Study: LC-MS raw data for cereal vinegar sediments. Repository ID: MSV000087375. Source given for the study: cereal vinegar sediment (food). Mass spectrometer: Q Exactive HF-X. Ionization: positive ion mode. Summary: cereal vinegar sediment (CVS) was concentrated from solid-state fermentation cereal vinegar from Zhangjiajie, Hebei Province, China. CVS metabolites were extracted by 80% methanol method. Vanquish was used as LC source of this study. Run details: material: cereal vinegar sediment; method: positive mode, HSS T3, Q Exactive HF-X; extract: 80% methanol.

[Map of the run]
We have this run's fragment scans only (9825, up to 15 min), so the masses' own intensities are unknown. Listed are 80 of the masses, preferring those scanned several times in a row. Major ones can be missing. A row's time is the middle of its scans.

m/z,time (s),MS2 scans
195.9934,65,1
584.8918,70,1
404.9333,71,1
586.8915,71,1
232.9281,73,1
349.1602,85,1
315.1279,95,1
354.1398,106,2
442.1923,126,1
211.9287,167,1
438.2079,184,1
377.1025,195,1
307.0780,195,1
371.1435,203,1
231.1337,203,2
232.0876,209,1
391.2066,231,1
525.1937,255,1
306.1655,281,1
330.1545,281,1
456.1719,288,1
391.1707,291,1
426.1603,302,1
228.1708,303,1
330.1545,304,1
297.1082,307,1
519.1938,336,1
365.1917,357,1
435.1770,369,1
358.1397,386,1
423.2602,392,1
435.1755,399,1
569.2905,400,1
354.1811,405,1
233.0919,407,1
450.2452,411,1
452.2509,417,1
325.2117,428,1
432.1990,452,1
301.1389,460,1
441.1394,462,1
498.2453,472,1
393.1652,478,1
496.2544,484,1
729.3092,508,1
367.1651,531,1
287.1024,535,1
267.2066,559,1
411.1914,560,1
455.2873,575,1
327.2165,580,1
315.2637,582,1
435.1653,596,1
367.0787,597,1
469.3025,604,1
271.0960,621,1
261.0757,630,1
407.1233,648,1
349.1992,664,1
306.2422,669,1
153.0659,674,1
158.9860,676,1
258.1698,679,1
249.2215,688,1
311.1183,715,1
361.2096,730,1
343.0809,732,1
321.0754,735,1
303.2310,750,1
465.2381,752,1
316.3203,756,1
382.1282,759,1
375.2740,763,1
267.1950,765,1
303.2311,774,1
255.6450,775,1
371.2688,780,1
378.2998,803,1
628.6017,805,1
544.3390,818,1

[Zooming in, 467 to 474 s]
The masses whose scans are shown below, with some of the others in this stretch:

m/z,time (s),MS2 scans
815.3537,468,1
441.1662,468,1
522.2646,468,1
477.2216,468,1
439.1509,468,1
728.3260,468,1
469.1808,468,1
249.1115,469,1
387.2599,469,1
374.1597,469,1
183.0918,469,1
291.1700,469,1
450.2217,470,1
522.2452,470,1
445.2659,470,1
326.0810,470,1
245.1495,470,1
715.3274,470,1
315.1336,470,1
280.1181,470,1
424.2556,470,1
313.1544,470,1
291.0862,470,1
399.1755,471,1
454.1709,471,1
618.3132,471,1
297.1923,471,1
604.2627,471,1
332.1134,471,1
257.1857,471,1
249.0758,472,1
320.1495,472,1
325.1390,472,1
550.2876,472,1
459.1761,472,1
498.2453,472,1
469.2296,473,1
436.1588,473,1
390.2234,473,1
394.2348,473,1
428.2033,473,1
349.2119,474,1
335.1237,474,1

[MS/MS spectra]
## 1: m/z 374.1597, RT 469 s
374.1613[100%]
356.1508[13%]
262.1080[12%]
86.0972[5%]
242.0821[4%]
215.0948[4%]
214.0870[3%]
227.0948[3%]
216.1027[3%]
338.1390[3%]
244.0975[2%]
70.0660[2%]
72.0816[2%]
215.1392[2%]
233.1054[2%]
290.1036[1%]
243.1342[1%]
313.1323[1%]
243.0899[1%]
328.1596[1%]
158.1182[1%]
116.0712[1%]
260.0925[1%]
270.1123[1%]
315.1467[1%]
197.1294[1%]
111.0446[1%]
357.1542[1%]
Composition C20H24NO6+; not identified further.
Assigned peaks:
70.0660 C4H8N+
72.0816 C4H10N+
86.0972 C5H12N+
111.0446 C6H7O2+
116.0712 C5H10NO2+
158.1182 C8H16NO2+
214.0870 C13H12NO2+
215.0948 C13H13NO2+•
216.1027 C13H14NO2+
227.0948 C14H13NO2+•
233.1054 C13H15NO3+•
242.0821 C14H12NO3+
244.0975 C14H14NO3+
260.0925 C14H14NO4+
262.1080 C14H16NO4+
290.1036 C15H16NO5+
338.1390 C20H20NO4+
356.1508 C20H22NO5+
374.1613 C20H24NO6+ precursor

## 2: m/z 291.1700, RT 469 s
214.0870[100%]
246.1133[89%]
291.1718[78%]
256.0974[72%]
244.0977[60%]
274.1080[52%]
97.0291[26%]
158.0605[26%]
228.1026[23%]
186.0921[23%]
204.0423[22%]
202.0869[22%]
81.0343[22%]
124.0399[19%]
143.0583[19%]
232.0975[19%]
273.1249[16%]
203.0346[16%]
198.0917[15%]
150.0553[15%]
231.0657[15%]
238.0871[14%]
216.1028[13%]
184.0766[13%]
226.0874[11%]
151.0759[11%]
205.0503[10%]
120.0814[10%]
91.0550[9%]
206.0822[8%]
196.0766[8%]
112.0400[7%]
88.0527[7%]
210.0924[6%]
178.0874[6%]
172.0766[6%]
C16H23N2O3+; most likely C16H22N2O3 as [M+H]+. No structure assigned.
Assigned peaks:
81.0343 C5H5O+
91.0550 C7H7+
97.0291 C5H5O2+
112.0400 C5H6NO2+
120.0814 C8H10N+
124.0399 C6H6NO2+
150.0553 C8H8NO2+
151.0759 C9H11O2+
158.0605 C10H8NO+
172.0766 C11H10NO+
178.0874 C10H12NO2+
186.0921 C12H12NO+
196.0766 C13H10NO+
198.0917 C13H12NO+
202.0869 C12H12NO2+
206.0822 C11H12NO3+
210.0924 C14H12NO+
214.0870 C13H12NO2+
216.1028 C13H14NO2+
228.1026 C14H14NO2+
232.0975 C13H14NO3+
246.1133 C14H16NO3+
291.1718 C16H23N2O3+ precursor
Possible structures for C16H22N2O3 [M+H]+ (probability):
Procaterol, CCC(NC(C)C)C(O)c1ccc(O)c2nc(O)ccc12: 20%
other: 80%

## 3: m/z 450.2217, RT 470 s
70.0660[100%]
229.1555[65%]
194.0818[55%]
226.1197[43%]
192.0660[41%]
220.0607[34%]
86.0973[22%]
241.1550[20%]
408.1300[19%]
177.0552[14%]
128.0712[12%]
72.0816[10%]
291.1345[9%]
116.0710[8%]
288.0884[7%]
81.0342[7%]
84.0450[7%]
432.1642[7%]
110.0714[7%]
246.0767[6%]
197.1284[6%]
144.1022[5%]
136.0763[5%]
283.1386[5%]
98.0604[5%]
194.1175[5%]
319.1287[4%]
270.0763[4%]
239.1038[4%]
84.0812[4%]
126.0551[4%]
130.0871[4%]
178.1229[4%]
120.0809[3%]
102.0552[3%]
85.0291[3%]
Composition C20H33N3NaO7+; not identified further. This ion alone may not settle the call.
Assigned peaks:
70.0660 C4H8N+
72.0816 C4H10N+
81.0342 C5H5O+
84.0450 C4H6NO+
84.0812 C5H10N+
86.0973 C5H12N+
98.0604 C5H8NO+
110.0714 C5H8N3+
116.0710 C5H10NO2+
126.0551 C6H8NO2+
128.0712 C6H10NO2+
136.0763 C8H10NO+
144.1022 C7H14NO2+
177.0552 C10H9O3+
192.0660 C10H10NO3+
194.0818 C10H12NO3+
194.1175 C11H16NO2+
197.1284 C10H17N2O2+
220.0607 C11H10NO4+
226.1197 C10H16N3O3+
229.1555 C11H21N2O3+
239.1038 C11H15N2O4+
241.1550 C12H21N2O3+
246.0767 C13H12NO4+
291.1345 C15H19N2O4+
319.1287 C14H20N2NaO5+

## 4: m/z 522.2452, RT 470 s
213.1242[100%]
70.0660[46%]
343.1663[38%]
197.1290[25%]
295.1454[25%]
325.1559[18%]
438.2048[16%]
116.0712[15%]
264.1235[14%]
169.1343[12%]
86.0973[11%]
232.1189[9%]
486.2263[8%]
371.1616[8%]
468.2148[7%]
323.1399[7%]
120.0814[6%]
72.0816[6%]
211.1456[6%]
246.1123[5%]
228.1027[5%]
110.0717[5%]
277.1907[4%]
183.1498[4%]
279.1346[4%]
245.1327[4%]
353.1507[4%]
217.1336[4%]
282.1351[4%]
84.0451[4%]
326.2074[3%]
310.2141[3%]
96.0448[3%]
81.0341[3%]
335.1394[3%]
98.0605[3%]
C25H36N3O9+; most likely C25H35N3O9 as [M+H]+. No structure assigned.
Assigned peaks:
70.0660 C4H8N+
72.0816 C4H10N+
86.0973 C5H12N+
110.0717 C5H8N3+
116.0712 C5H10NO2+
120.0814 C8H10N+
169.1343 C9H17N2O+
183.1498 C10H19N2O+
197.1290 C10H17N2O2+
211.1456 C11H19N2O2+
213.1242 C10H17N2O3+
228.1027 C14H14NO2+
232.1189 C10H18NO5+
245.1327 C19H17+
264.1235 C14H18NO4+
279.1346 C14H19N2O4+
295.1454 C18H19N2O2+
325.1559 C19H21N2O3+
343.1663 C19H23N2O4+
371.1616 C20H23N2O5+
438.2048 C24H28N3O5+
468.2148 C25H30N3O6+
486.2263 C25H32N3O7+
Possible structures for C25H35N3O9 [M+H]+ (probability):
O=C(CNC(Cc1ccccc1)C(=O)N1CCCC1C(=O)N1CCCC1C(=O)O)C(O)C(O)C(O)CO (in silico): 16%
other: 84%

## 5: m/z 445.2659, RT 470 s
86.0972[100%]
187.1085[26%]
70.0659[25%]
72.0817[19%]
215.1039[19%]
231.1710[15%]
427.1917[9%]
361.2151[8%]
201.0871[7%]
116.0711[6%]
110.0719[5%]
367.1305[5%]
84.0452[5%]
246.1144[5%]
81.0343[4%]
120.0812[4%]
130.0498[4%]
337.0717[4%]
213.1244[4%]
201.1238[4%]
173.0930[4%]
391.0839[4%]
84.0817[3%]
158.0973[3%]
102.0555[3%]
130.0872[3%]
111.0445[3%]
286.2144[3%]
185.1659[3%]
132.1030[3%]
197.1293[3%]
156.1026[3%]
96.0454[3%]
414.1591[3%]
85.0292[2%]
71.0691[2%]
C20H37N4O7+; most likely C20H36N4O7 as [M+H]+. No structure assigned.
Assigned peaks:
70.0659 C4H8N+
72.0817 C4H10N+
81.0343 C5H5O+
84.0452 C4H6NO+
86.0972 C5H12N+
110.0719 C5H8N3+
116.0711 C5H10NO2+
120.0812 C8H10N+
130.0498 C5H8NO3+
187.1085 C8H15N2O3+
201.0871 C8H13N2O4+
215.1039 C9H15N2O4+
231.1710 C11H23N2O3+

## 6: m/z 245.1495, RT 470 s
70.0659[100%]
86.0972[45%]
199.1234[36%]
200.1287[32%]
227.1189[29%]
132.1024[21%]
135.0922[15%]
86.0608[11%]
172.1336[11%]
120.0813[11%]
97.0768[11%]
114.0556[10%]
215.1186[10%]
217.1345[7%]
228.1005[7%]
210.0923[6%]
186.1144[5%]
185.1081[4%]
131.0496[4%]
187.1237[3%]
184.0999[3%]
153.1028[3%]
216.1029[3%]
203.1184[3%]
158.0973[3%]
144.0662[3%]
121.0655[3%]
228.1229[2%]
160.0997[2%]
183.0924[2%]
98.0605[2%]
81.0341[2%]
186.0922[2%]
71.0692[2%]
Composition C11H21N2O4+; not identified further. Likely class: Carboxylic acids and derivatives.
Assigned peaks:
70.0659 C4H8N+
86.0608 C4H8NO+
86.0972 C5H12N+
97.0768 C5H9N2+
114.0556 C5H8NO2+
120.0813 C8H10N+
132.1024 C6H14NO2+
135.0922 C8H11N2+
172.1336 C9H18NO2+
200.1287 C10H18NO3+

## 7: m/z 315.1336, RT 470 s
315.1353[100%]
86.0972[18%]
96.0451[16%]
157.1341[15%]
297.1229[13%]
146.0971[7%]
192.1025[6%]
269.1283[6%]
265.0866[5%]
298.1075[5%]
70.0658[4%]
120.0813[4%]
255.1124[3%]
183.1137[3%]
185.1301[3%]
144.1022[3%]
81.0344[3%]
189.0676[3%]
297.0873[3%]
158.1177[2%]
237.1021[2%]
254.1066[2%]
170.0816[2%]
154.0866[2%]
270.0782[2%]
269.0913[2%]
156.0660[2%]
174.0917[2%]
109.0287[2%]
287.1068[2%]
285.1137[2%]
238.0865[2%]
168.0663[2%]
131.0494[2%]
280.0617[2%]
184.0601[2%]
Composition C17H19N2O4+; not identified further.
Assigned peaks:
70.0658 C4H8N+
81.0344 C5H5O+
86.0972 C5H12N+
96.0451 C5H6NO+
109.0287 C6H5O2+
120.0813 C8H10N+
131.0494 C9H7O+
144.1022 C7H14NO2+
146.0971 C10H12N+
154.0866 C8H12NO2+
156.0660 C7H10NO3+
168.0663 C8H10NO3+
170.0816 C8H12NO3+
174.0917 C11H12NO+
183.1137 C9H15N2O2+
189.0676 C10H9N2O2+
192.1025 C11H14NO2+
238.0865 C15H12NO2+
254.1066 C15H14N2O2+•
270.0782 C15H12NO4+
315.1353 C17H19N2O4+ precursor

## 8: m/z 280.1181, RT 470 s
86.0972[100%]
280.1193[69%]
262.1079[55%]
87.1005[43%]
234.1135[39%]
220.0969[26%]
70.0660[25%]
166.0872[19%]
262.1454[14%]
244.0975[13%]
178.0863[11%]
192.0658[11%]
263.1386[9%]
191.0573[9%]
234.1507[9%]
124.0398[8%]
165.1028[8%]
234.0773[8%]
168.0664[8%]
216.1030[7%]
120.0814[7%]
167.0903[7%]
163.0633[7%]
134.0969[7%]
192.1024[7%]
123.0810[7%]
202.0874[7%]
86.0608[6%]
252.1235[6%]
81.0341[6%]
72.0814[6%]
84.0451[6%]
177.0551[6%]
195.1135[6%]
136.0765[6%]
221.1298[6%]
C14H18NO5+; most likely C14H17NO5 as [M+H]+. No structure assigned.
Assigned peaks:
70.0660 C4H8N+
72.0814 C4H10N+
81.0341 C5H5O+
84.0451 C4H6NO+
86.0608 C4H8NO+
86.0972 C5H12N+
120.0814 C8H10N+
123.0810 C8H11O+
124.0398 C6H6NO2+
134.0969 C9H12N+
136.0765 C8H10NO+
166.0872 C9H12NO2+
168.0664 C8H10NO3+
177.0551 C10H9O3+
178.0863 C10H12NO2+
192.0658 C10H10NO3+
192.1024 C11H14NO2+
202.0874 C12H12NO2+
216.1030 C13H14NO2+
220.0969 C12H14NO3+
234.0773 C12H12NO4+
234.1135 C13H16NO3+
244.0975 C14H14NO3+
252.1235 C13H18NO4+
262.1079 C14H16NO4+
280.1193 C14H18NO5+ precursor

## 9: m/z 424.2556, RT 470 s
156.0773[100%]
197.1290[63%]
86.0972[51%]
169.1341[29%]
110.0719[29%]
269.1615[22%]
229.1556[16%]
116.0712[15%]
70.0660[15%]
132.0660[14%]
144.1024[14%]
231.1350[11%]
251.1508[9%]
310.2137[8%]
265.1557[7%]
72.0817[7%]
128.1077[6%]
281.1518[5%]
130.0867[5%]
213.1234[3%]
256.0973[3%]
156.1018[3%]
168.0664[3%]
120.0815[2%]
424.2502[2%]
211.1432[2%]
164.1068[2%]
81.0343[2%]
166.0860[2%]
C20H34N5O5+; most likely C20H33N5O5 as [M+H]+. No structure assigned. Likely class: Polypeptides.
Assigned peaks:
70.0660 C4H8N+
72.0817 C4H10N+
86.0972 C5H12N+
110.0719 C5H8N3+
116.0712 C5H10NO2+
128.1077 C7H14NO+
130.0867 C6H12NO2+
132.0660 C5H10NO3+
144.1024 C7H14NO2+
156.0773 C6H10N3O2+
169.1341 C9H17N2O+
197.1290 C10H17N2O2+
229.1556 C11H21N2O3+
231.1350 C10H19N2O4+
251.1508 C12H19N4O2+
265.1557 C14H21N2O3+
269.1615 C12H21N4O3+
281.1518 C14H21N2O4+
310.2137 C16H28N3O3+

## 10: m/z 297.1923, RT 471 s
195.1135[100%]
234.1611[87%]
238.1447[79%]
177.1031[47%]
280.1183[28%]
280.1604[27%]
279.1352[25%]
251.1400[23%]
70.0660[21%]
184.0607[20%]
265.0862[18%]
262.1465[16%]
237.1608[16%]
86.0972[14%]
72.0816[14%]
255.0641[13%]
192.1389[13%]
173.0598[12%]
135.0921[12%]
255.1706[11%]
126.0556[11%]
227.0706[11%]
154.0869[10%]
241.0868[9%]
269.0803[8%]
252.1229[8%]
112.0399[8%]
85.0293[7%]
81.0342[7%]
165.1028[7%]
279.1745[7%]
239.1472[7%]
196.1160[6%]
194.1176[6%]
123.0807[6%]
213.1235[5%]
Small ions: 165.1028 C9H13N2O+, 154.0869 C8H12NO2+, 135.0921 C8H11N2+, 126.0556 C6H8NO2+, 123.0807 C8H11O+, 112.0399 C5H6NO2+, 86.0972 C5H12N+, 85.0293 C4H5O2+, 81.0342 C5H5O+, 72.0816 C4H10N+, 70.0660 C4H8N+. Often a marker: 70.0660 (proline immonium); isomers are possible. Formula candidates: C14H25N4O3+ 0.44.

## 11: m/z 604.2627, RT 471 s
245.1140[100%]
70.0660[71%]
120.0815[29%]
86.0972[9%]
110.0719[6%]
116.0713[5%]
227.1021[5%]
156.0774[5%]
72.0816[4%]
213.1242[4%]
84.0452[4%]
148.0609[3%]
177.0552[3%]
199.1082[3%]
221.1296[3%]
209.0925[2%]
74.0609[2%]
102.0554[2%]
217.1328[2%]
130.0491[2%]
Composition C28H38N5O10+; not identified further.
Assigned peaks:
70.0660 C4H8N+
72.0816 C4H10N+
86.0972 C5H12N+
110.0719 C5H8N3+
116.0713 C5H10NO2+
120.0815 C8H10N+
156.0774 C6H10N3O2+
213.1242 C10H17N2O3+
245.1140 C10H17N2O5+

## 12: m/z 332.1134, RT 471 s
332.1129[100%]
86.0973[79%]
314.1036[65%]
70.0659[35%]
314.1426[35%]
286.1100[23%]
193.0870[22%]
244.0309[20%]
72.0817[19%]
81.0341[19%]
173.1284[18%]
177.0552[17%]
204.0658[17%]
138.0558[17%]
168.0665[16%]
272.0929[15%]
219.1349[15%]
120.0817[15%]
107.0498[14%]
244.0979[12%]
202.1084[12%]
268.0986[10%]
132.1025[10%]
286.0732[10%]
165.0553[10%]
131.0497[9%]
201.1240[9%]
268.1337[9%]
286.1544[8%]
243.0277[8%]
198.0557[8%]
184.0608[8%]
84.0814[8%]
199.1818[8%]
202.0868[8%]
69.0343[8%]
Composition C17H18NO6+; not identified further.
Assigned peaks:
69.0343 C4H5O+
70.0659 C4H8N+
72.0817 C4H10N+
81.0341 C5H5O+
84.0814 C5H10N+
86.0973 C5H12N+
107.0498 C7H7O+
120.0817 C8H10N+
131.0497 C9H7O+
138.0558 C7H8NO2+
165.0553 C9H9O3+
168.0665 C8H10NO3+
177.0552 C10H9O3+
184.0608 C8H10NO4+
193.0870 C11H13O3+
198.0557 C12H8NO2+
202.0868 C12H12NO2+
204.0658 C11H10NO3+
244.0979 C14H14NO3+
268.0986 C16H14NO3+
272.0929 C15H14NO4+
286.0732 C15H12NO5+
314.1036 C17H16NO5+
332.1129 C17H18NO6+ precursor

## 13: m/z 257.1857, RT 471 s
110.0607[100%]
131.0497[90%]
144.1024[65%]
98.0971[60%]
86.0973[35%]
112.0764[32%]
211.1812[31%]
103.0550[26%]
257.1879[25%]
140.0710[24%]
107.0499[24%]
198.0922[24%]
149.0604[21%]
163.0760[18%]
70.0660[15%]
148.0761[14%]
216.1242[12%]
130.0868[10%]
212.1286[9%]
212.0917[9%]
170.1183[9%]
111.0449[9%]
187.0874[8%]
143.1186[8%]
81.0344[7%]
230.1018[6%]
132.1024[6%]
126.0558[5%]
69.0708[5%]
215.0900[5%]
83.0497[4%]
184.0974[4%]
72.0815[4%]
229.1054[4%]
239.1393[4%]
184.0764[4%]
C13H25N2O3+; most likely C13H24N2O3 as [M+H]+. No structure assigned.
Assigned peaks:
69.0708 C5H9+
70.0660 C4H8N+
81.0344 C5H5O+
83.0497 C5H7O+
86.0973 C5H12N+
98.0971 C6H12N+
103.0550 C8H7+
107.0499 C7H7O+
110.0607 C6H8NO+
111.0449 C6H7O2+
112.0764 C6H10NO+
126.0558 C6H8NO2+
130.0868 C6H12NO2+
131.0497 C9H7O+
132.1024 C6H14NO2+
140.0710 C7H10NO2+
143.1186 C7H15N2O+
144.1024 C7H14NO2+
170.1183 C9H16NO2+
184.0974 C9H14NO3+
211.1812 C12H23N2O+
212.1286 C11H18NO3+
257.1879 C13H25N2O3+ precursor

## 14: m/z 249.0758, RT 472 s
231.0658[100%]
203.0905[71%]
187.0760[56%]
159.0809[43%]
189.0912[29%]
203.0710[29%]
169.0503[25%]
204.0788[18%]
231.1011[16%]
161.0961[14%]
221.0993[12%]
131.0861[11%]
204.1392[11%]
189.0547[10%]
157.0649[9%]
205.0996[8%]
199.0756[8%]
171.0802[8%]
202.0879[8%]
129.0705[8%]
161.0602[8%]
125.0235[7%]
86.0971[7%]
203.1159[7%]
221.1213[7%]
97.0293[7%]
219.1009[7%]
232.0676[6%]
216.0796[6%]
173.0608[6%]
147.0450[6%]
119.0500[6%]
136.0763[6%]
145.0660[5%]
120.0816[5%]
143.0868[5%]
Composition C13H13O5+; not identified further.
Assigned peaks:
97.0293 C5H5O2+
119.0500 C8H7O+
125.0235 C6H5O3+
129.0705 C10H9+
131.0861 C10H11+
143.0868 C11H11+
145.0660 C10H9O+
147.0450 C9H7O2+
157.0649 C11H9O+
159.0809 C11H11O+
161.0602 C10H9O2+
161.0961 C11H13O+
169.0503 C8H9O4+
173.0608 C11H9O2+
187.0760 C12H11O2+
189.0547 C11H9O3+
203.0710 C12H11O3+
204.0788 C12H12O3+•
231.0658 C13H11O4+

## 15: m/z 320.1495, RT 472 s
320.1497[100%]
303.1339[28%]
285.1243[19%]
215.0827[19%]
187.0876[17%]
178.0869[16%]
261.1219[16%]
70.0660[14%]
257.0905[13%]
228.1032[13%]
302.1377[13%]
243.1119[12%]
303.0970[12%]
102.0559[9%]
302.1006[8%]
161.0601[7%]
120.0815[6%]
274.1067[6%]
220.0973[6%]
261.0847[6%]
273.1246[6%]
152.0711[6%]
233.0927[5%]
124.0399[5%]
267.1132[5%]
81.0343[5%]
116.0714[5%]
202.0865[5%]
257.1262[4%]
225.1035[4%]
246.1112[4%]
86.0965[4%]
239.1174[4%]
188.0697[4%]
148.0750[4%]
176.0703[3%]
Ion formula probably C17H22NO5+. This spectrum alone may not be enough to confirm it.

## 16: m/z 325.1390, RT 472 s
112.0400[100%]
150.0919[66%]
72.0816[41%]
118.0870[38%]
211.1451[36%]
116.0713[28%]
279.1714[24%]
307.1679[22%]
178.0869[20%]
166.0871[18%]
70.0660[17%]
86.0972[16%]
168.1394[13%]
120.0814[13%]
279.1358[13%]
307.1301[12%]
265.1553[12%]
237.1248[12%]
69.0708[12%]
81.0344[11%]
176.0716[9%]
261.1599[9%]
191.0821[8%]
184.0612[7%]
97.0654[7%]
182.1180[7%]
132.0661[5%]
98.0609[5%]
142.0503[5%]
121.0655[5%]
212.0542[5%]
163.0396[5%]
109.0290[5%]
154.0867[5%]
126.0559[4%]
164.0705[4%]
C15H21N2O6+; most likely C15H20N2O6 as [M+H]+. No structure assigned.
Assigned peaks:
69.0708 C5H9+
70.0660 C4H8N+
72.0816 C4H10N+
81.0344 C5H5O+
86.0972 C5H12N+
97.0654 C6H9O+
98.0609 C5H8NO+
109.0290 C6H5O2+
112.0400 C5H6NO2+
116.0713 C5H10NO2+
118.0870 C5H12NO2+
120.0814 C8H10N+
121.0655 C8H9O+
126.0559 C6H8NO2+
132.0661 C5H10NO3+
142.0503 C6H8NO3+
150.0919 C9H12NO+
154.0867 C8H12NO2+
163.0396 C9H7O3+
166.0871 C9H12NO2+
168.1394 C10H18NO+
176.0716 C10H10NO2+
178.0869 C10H12NO2+
182.1180 C10H16NO2+
184.0612 C8H10NO4+
191.0821 C10H11N2O2+
211.1451 C11H19N2O2+
237.1248 C12H17N2O3+
279.1358 C14H19N2O4+
307.1301 C15H19N2O5+

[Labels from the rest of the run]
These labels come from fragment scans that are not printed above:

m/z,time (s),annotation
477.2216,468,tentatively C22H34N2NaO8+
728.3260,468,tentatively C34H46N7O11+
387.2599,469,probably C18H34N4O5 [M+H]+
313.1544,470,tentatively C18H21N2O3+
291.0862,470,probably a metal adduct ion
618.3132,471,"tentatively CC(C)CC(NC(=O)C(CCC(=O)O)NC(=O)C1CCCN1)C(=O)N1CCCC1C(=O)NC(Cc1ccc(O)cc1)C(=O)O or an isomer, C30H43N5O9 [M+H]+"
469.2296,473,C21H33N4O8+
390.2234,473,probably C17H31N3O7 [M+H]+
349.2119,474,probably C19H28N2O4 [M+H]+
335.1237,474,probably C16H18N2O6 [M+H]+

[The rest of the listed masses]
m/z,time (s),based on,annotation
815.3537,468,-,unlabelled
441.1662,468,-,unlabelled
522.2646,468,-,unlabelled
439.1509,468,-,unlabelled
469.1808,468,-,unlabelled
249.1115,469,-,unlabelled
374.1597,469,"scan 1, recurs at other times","C20H24NO6+ (perhaps background, or a peak's tail)"
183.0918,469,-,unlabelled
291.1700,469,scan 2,probably C16H22N2O3 [M+H]+
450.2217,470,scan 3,probably C20H33N3NaO7+
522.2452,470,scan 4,probably C25H35N3O9 [M+H]+
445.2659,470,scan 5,probably C20H36N4O7 [M+H]+
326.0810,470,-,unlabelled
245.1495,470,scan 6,C11H21N2O4+
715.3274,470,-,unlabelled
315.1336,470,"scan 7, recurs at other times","C17H19N2O4+ (perhaps background, or a peak's tail)"
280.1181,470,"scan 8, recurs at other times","probably C14H17NO5 [M+H]+ (perhaps background, or a peak's tail)"
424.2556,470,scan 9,probably C20H33N5O5 [M+H]+
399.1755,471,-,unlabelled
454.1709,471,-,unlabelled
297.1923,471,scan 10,unlabelled
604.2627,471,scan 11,C28H38N5O10+
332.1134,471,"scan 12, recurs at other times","C17H18NO6+ (perhaps background, or a peak's tail)"
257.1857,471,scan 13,probably C13H24N2O3 [M+H]+
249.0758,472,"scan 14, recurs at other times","C13H13O5+ (perhaps background, or a peak's tail)"
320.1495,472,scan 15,tentatively C17H22NO5+
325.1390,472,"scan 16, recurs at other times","probably C15H20N2O6 [M+H]+ (perhaps background, or a peak's tail)"
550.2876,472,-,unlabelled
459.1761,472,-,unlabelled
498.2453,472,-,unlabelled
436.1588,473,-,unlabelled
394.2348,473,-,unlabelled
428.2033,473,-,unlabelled